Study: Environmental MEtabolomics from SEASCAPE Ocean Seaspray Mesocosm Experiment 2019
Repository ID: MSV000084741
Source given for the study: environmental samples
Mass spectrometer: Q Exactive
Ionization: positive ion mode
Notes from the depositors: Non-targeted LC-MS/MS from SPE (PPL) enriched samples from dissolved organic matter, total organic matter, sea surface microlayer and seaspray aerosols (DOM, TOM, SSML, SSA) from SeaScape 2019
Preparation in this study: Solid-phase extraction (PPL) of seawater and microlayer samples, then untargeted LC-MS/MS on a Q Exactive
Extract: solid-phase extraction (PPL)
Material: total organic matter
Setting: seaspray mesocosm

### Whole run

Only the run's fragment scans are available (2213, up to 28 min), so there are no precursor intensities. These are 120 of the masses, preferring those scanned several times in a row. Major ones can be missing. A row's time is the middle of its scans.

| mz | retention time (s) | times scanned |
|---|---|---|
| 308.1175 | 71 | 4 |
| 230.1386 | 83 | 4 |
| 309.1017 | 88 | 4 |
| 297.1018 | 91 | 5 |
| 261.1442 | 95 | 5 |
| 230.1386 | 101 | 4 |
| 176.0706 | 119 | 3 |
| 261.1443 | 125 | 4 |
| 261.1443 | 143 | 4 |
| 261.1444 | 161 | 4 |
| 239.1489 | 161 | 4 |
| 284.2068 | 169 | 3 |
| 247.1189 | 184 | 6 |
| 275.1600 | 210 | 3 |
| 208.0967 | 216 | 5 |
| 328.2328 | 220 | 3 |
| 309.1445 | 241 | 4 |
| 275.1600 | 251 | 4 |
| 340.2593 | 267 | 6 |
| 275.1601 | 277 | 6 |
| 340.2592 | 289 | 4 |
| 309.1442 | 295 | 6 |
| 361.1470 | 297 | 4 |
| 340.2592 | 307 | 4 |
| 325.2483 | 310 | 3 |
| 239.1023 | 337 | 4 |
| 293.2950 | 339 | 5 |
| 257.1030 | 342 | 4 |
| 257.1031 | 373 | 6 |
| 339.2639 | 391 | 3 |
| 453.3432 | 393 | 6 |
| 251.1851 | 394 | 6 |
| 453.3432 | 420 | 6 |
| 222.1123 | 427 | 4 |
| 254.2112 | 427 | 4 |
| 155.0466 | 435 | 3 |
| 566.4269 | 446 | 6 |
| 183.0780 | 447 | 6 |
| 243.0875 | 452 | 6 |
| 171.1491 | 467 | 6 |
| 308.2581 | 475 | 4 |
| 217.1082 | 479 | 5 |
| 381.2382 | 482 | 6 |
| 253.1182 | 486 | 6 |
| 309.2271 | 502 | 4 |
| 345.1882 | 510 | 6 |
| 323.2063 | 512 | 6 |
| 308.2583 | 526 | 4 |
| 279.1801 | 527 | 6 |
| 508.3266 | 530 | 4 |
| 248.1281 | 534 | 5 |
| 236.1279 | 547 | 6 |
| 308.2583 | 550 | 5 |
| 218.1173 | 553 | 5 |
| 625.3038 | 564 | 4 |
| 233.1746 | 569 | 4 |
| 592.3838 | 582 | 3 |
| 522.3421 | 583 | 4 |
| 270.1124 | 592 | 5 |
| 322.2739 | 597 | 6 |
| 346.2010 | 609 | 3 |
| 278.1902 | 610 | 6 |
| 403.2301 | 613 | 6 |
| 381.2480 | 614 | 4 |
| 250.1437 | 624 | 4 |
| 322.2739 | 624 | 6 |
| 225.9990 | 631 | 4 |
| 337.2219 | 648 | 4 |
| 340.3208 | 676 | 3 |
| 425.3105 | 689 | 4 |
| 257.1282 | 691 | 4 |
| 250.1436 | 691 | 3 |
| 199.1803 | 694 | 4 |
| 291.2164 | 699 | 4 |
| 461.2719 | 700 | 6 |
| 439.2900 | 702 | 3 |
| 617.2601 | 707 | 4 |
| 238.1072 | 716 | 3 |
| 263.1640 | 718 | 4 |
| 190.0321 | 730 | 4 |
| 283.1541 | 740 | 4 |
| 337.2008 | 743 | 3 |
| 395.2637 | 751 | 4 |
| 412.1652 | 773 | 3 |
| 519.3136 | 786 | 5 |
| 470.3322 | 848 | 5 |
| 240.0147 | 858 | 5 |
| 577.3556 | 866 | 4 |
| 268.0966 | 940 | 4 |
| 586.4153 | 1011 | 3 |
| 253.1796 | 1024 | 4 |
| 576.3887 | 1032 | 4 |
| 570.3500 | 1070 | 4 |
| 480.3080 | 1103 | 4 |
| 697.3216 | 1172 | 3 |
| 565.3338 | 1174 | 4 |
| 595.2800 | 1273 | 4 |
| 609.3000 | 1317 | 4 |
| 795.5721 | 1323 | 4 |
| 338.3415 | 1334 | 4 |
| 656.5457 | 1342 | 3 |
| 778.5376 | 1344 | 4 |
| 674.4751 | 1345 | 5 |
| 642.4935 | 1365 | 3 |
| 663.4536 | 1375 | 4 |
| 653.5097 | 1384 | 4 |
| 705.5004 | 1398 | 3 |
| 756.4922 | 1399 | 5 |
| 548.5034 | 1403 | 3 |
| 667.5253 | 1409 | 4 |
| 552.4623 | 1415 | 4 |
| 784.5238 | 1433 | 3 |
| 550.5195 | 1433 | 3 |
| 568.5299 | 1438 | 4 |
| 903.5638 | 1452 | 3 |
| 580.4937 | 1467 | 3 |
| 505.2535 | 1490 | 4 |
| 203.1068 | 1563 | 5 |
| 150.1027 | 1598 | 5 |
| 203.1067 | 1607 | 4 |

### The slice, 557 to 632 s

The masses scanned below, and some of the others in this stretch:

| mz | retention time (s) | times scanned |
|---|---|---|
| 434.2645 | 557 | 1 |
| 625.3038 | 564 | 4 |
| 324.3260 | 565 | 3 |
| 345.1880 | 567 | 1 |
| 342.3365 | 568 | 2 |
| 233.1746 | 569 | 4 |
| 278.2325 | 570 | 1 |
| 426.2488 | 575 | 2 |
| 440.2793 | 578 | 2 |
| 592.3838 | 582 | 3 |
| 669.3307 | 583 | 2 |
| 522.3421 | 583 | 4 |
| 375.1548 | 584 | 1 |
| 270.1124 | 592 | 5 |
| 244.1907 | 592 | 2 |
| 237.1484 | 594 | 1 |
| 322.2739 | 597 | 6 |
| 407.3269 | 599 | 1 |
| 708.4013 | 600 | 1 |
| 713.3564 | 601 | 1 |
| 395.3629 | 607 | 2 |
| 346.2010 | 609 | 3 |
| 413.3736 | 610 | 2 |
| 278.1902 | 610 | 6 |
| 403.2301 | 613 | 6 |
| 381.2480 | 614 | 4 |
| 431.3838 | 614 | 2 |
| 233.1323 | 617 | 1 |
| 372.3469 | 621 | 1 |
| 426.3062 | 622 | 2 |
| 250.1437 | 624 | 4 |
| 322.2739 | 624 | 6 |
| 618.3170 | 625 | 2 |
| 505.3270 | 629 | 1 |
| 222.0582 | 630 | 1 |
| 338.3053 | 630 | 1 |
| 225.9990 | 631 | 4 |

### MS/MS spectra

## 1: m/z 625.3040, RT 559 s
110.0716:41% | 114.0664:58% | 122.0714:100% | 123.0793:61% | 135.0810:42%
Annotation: Ion formula probably C26H50NaO15+. This ion alone may not settle the call.

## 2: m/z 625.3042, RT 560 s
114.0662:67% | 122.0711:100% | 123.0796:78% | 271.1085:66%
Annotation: C26H50NaO15+; most likely C26H50O15 as [M+Na]+. No structure assigned. This ion alone may not settle the call. Confidence 0.77.
Annotated peaks:
123.0796: C8H11O+

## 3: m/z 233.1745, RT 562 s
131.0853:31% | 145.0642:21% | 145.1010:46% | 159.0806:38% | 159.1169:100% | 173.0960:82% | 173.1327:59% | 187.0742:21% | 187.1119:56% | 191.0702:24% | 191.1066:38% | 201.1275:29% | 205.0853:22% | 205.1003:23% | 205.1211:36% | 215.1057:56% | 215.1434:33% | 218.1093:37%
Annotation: No confident match or formula.

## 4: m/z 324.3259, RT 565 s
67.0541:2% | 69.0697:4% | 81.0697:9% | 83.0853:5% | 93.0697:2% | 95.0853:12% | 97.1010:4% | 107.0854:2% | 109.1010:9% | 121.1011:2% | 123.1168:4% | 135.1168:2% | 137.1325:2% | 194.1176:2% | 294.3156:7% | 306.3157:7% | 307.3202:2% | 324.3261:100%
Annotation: The ion is C21H42NO+. Confidence 0.99.
Annotated peaks:
67.0541: C5H7+
69.0697: C5H9+
81.0697: C6H9+
83.0853: C6H11+
93.0697: C7H9+
95.0853: C7H11+
97.1010: C7H13+
107.0854: C8H11+
109.1010: C8H13+
121.1011: C9H13+
123.1168: C9H15+
135.1168: C10H15+
137.1325: C10H17+
294.3156: C20H40N+ (CH2O lost)
306.3157: C21H40N+ (H2O lost)
324.3261: C21H42NO+ (precursor)

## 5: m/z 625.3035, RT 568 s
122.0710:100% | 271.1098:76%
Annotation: C26H50NaO15+; most likely C26H50O15 as [M+Na]+. No structure assigned. Confidence 0.92. Likely class: Carboxylic acids and derivatives. This ion alone may not settle the call.

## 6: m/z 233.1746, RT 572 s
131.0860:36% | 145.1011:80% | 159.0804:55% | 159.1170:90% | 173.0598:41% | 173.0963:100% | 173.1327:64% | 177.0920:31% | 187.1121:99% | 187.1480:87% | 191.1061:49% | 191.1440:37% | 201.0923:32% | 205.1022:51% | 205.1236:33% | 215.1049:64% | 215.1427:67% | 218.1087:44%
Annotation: Not annotated.

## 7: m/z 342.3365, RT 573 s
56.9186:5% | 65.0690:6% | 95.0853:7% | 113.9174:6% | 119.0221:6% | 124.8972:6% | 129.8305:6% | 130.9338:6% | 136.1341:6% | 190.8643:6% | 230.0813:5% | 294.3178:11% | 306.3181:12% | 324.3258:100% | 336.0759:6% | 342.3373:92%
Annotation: Ion formula probably C21H44NO2+. Confidence 0.86.
Annotated peaks:
95.0853: C7H11+
324.3258: C21H42NO+ (H2O lost)
342.3373: C21H44NO2+ (precursor)

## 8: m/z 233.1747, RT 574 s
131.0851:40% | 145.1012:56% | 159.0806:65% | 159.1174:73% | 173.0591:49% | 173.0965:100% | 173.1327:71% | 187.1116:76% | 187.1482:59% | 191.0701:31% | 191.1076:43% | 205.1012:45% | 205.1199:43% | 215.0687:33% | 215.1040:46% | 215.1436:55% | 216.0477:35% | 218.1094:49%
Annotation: Unassigned.

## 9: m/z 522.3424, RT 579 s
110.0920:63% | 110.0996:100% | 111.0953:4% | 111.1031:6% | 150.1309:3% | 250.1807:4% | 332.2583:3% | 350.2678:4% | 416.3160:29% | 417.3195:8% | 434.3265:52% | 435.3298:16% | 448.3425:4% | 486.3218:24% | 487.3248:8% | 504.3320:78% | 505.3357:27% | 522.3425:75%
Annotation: Ion formula probably C29H48NO7+.

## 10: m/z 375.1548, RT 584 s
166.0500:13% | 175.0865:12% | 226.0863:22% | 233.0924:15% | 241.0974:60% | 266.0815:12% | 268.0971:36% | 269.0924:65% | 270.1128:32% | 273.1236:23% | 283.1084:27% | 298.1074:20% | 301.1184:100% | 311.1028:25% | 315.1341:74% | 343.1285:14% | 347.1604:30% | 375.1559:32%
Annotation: C19H23N2O6+; most likely C19H22N2O6 as [M+H]+. No structure assigned. Confidence 0.92.
Annotated peaks:
166.0500: C8H8NO3+
175.0865: C10H11N2O+
226.0863: C14H12NO2+
233.0924: C12H13N2O3+
241.0974: C14H13N2O2+
266.0815: C16H12NO3+
268.0971: C16H14NO3+
269.0924: C15H13N2O3+
270.1128: C16H16NO3+
273.1236: C15H17N2O3+
283.1084: C16H15N2O3+ (C3H8O3 lost)
298.1074: C17H16NO4+ (C2H7NO2 lost)
301.1184: C16H17N2O4+ (C3H6O2 lost)
311.1028: C17H15N2O4+
315.1341: C17H19N2O4+ (C2H4O2 lost)
343.1285: C18H19N2O5+ (CH4O lost)
347.1604: C18H23N2O5+ (CO lost)
375.1559: C19H23N2O6+ (precursor)

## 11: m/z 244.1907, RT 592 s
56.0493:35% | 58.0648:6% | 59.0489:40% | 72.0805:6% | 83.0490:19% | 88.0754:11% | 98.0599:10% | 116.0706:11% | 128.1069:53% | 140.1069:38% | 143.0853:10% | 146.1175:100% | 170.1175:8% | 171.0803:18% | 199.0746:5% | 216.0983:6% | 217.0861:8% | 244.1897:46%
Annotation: Tentatively CC(C)(O)CON1C(C)(C)CC(=O)CC1(C)C (C13H25NO3, [M+H]+). Confidence 0.63.
Possible structures for C13H25NO3 [M+H]+ (probability):
CC(C)(O)CON1C(C)(C)CC(=O)CC1(C)C, p=0.63
CC(C)(O)CON1CCC(=O)C(C)(C)C1(C)C, p=0.07
other, p=0.30
Annotated peaks:
56.0493: C3H6N+
58.0648: C3H8N+
59.0489: C3H7O+
72.0805: C4H10N+
83.0490: C5H7O+
88.0754: C4H10NO+
98.0599: C5H8NO+
116.0706: C5H10NO2+
128.1069: C7H14NO+
140.1069: C8H14NO+
146.1175: C7H16NO2+ (C6H10O lost)
170.1175: C9H16NO2+ (C4H10O lost)
244.1897: C13H26NO3+ (precursor)

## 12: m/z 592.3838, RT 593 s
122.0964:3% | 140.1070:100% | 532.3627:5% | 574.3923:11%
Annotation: Ion formula probably C33H54NO8+. This scan alone may not settle the call. Confidence 0.89.
Annotated peaks:
140.1070: C8H14NO+
532.3627: C31H50NO6+ (C2H4O2 lost)

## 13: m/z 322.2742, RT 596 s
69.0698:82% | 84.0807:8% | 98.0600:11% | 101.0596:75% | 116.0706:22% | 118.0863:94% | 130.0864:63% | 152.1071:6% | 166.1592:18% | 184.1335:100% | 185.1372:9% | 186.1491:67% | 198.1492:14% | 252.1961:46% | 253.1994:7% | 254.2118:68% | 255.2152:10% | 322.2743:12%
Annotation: C20H36NO2+; most likely C20H35NO2 as [M+H]+. No structure assigned. Confidence 0.87.
Annotated peaks:
69.0698: C5H9+
84.0807: C5H10N+
98.0600: C5H8NO+
101.0596: C5H9O2+
116.0706: C5H10NO2+
118.0863: C5H12NO2+
130.0864: C6H12NO2+
152.1071: C9H14NO+
166.1592: C11H20N+
184.1335: C10H18NO2+
186.1491: C10H20NO2+
198.1492: C11H20NO2+
252.1961: C15H26NO2+ (C5H10 lost)
254.2118: C15H28NO2+ (C5H8 lost)
322.2743: C20H36NO2+ (precursor)

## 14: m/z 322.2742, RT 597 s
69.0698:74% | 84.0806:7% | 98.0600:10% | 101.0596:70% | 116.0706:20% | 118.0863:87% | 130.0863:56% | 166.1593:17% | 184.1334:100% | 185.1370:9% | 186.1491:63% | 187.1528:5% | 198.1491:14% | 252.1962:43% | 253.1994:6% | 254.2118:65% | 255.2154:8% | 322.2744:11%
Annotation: C20H36NO2+; most likely C20H35NO2 as [M+H]+. No structure assigned. Confidence 0.87.
Annotated peaks:
69.0698: C5H9+
84.0806: C5H10N+
98.0600: C5H8NO+
101.0596: C5H9O2+
116.0706: C5H10NO2+
118.0863: C5H12NO2+
130.0863: C6H12NO2+
166.1593: C11H20N+
184.1334: C10H18NO2+
186.1491: C10H20NO2+
198.1491: C11H20NO2+
252.1962: C15H26NO2+ (C5H10 lost)
254.2118: C15H28NO2+ (C5H8 lost)
322.2744: C20H36NO2+ (precursor)

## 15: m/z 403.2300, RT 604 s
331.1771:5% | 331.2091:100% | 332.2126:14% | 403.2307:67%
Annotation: C18H36NaO8+; most likely C18H36O8 as [M+Na]+. No structure assigned. Confidence 0.85.
Annotated peaks:
331.2091: C15H32NaO6+ (C3H4O2 lost)
403.2307: C18H36NaO8+ (precursor)

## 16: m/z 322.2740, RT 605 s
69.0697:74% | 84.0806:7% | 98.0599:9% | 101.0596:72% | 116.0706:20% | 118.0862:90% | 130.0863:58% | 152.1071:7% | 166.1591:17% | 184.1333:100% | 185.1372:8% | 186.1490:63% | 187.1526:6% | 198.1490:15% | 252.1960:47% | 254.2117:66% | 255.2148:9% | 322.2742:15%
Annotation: C20H36NO2+; most likely C20H35NO2 as [M+H]+. No structure assigned. Confidence 0.87.
Annotated peaks:
69.0697: C5H9+
84.0806: C5H10N+
98.0599: C5H8NO+
101.0596: C5H9O2+
116.0706: C5H10NO2+
118.0862: C5H12NO2+
130.0863: C6H12NO2+
152.1071: C9H14NO+
166.1591: C11H20N+
184.1333: C10H18NO2+
186.1490: C10H20NO2+
198.1490: C11H20NO2+
252.1960: C15H26NO2+ (C5H10 lost)
254.2117: C15H28NO2+ (C5H8 lost)
322.2742: C20H36NO2+ (precursor)

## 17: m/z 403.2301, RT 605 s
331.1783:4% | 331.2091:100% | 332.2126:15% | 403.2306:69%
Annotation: C18H36NaO8+; most likely C18H36O8 as [M+Na]+. No structure assigned. Confidence 0.85.
Annotated peaks:
331.2091: C15H32NaO6+ (C3H4O2 lost)
403.2306: C18H36NaO8+ (precursor)

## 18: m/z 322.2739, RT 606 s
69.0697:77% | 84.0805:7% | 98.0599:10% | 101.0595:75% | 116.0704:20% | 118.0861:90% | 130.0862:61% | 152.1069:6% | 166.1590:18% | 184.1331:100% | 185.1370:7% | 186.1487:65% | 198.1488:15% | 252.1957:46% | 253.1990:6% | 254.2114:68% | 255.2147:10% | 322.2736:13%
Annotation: C20H36NO2+; most likely C20H35NO2 as [M+H]+. No structure assigned. Confidence 0.87.
Annotated peaks:
69.0697: C5H9+
84.0805: C5H10N+
98.0599: C5H8NO+
101.0595: C5H9O2+
116.0704: C5H10NO2+
118.0861: C5H12NO2+
130.0862: C6H12NO2+
152.1069: C9H14NO+
166.1590: C11H20N+
184.1331: C10H18NO2+
186.1487: C10H20NO2+
198.1488: C11H20NO2+
252.1957: C15H26NO2+ (C5H10 lost)
254.2114: C15H28NO2+ (C5H8 lost)
322.2736: C20H36NO2+ (precursor)

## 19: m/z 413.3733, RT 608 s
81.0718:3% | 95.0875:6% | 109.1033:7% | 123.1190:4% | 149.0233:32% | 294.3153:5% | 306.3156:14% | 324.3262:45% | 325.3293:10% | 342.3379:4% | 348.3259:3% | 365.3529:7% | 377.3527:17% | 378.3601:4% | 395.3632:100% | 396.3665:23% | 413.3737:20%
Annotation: C24H49N2O3+; most likely C24H48N2O3 as [M+H]+. No structure assigned. Confidence 0.95.
Annotated peaks:
294.3153: C20H40N+
306.3156: C21H40N+
324.3262: C21H42NO+ (C3H7NO2 lost)
365.3529: C23H45N2O+ (CH4O2 lost)
377.3527: C24H45N2O+ (2 H2O lost)
395.3632: C24H47N2O2+ (H2O lost)
413.3737: C24H49N2O3+ (precursor)

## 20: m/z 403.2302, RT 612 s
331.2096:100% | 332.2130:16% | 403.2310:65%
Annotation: C18H36NaO8+; most likely C18H36O8 as [M+Na]+. No structure assigned. Confidence 0.85.
Annotated peaks:
331.2096: C15H32NaO6+ (C3H4O2 lost)
403.2310: C18H36NaO8+ (precursor)

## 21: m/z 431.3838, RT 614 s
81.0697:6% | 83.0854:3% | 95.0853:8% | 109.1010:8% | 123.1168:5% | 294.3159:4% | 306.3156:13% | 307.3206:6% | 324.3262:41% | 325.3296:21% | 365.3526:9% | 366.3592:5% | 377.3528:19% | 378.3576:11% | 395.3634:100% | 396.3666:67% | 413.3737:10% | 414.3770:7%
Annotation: C24H51N2O4+; most likely C24H50N2O4 as [M+H]+. No structure assigned. Confidence 0.81.
Annotated peaks:
81.0697: C6H9+
95.0853: C7H11+
109.1010: C8H13+
123.1168: C9H15+
306.3156: C21H40N+
324.3262: C21H42NO+
365.3526: C23H45N2O+
377.3528: C24H45N2O+ (3 H2O lost)
395.3634: C24H47N2O2+ (2 H2O lost)
413.3737: C24H49N2O3+ (H2O lost)

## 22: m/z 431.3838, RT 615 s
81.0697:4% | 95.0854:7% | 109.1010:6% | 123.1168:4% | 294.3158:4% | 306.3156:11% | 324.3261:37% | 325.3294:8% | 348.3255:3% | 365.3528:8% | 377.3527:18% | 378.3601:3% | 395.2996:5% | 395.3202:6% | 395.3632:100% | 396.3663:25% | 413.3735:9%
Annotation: Ion formula probably C24H51N2O4+. Confidence 0.89.
Annotated peaks:
95.0854: C7H11+
109.1010: C8H13+
306.3156: C21H40N+
324.3261: C21H42NO+
365.3528: C23H45N2O+
377.3527: C24H45N2O+ (3 H2O lost)
395.3632: C24H47N2O2+ (2 H2O lost)
413.3735: C24H49N2O3+ (H2O lost)

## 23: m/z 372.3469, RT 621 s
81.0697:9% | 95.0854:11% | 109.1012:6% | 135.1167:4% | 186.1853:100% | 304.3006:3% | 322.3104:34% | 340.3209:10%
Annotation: A weak lead: Cer 22:0;O2, C22H45NO3, [M+H]+. Confidence 0.54.
Annotated peaks:
81.0697: C6H9+
95.0854: C7H11+
109.1012: C8H13+
186.1853: C11H24NO+
322.3104: C21H40NO+
340.3209: C21H42NO2+ (CH4O lost)

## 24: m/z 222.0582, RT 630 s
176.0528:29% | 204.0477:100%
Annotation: C11H12NO2S+; most likely C11H11NO2S as [M+H]+. No structure assigned. Confidence 0.98.
Possible structures for C11H11NO2S [M+H]+ (probability):
4-(1,3-benzothiazol-2-yl)butanoic acid, O=C(O)CCCc1nc2ccccc2s1, p=0.25
other, p=0.75
Annotated peaks:
176.0528: C10H10NS+ (CH2O2 lost)
204.0477: C11H10NOS+ (H2O lost)

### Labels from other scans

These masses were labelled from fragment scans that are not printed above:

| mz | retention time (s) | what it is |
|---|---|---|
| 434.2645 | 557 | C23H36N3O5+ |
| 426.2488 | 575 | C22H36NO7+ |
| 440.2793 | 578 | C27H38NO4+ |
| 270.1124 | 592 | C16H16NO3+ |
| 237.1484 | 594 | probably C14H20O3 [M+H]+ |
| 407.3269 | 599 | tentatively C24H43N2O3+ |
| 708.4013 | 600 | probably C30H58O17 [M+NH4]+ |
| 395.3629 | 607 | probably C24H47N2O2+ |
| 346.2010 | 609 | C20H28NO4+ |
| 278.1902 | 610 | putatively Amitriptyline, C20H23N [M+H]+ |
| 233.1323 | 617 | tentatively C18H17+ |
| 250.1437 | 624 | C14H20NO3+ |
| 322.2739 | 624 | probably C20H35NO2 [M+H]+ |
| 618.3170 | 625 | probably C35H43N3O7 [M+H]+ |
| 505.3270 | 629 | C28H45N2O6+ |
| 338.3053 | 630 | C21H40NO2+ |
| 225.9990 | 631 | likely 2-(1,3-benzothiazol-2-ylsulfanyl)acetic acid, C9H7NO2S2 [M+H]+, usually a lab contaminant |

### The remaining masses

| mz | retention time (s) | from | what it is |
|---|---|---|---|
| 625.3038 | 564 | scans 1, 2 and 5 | probably C26H50O15 [M+Na]+, in a PEG-type series, so probably a contaminant |
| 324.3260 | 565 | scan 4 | C21H42NO+ |
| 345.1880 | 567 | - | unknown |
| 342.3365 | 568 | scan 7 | tentatively C21H44NO2+ |
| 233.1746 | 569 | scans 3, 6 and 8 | unknown |
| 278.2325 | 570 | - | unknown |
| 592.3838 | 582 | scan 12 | tentatively C33H54NO8+ |
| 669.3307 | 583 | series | likely a PEG-type polymer or detergent, in a series 44.026 Da apart in neutral mass |
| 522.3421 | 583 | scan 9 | tentatively C29H48NO7+ |
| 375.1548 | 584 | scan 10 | probably C19H22N2O6 [M+H]+ |
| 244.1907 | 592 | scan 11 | tentatively CC(C)(O)CON1C(C)(C)CC(=O)CC1(C)C, C13H25NO3 [M+H]+, usually a lab contaminant |
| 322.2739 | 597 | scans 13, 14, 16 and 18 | probably C20H35NO2 [M+H]+ |
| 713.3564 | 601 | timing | probably [M+Na]+ of the molecule that gives 708.4013 (C30H58O17) |
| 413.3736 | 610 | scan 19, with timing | probably [M+H-H2O]+ of the molecule that gives 431.3838 (C24H50N2O4) |
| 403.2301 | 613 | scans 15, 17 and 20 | probably C18H36O8 [M+Na]+ |
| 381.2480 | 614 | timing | probably [M+H]+ of the molecule that gives 403.2301 (C18H36O8) |
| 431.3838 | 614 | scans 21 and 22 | probably C24H50N2O4 [M+H]+ |
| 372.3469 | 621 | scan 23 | tentatively Cer 22:0;O2, C22H45NO3 [M+H]+ |
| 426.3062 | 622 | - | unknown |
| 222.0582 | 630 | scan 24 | probably C11H11NO2S [M+H]+ |

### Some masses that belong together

- At 600 s, 2 masses probably come from one molecule, C30H58O17: 708.4013 [M+NH4]+ and 713.3564 [M+Na]+.
- At 613 s, 2 masses probably come from one molecule, C18H36O8: 403.2301 [M+Na]+ and 381.2480 [M+H]+.
- At 614 s, 2 masses probably come from one molecule, C24H50N2O4: 431.3838 [M+H]+ and 413.3736 [M+H-H2O]+.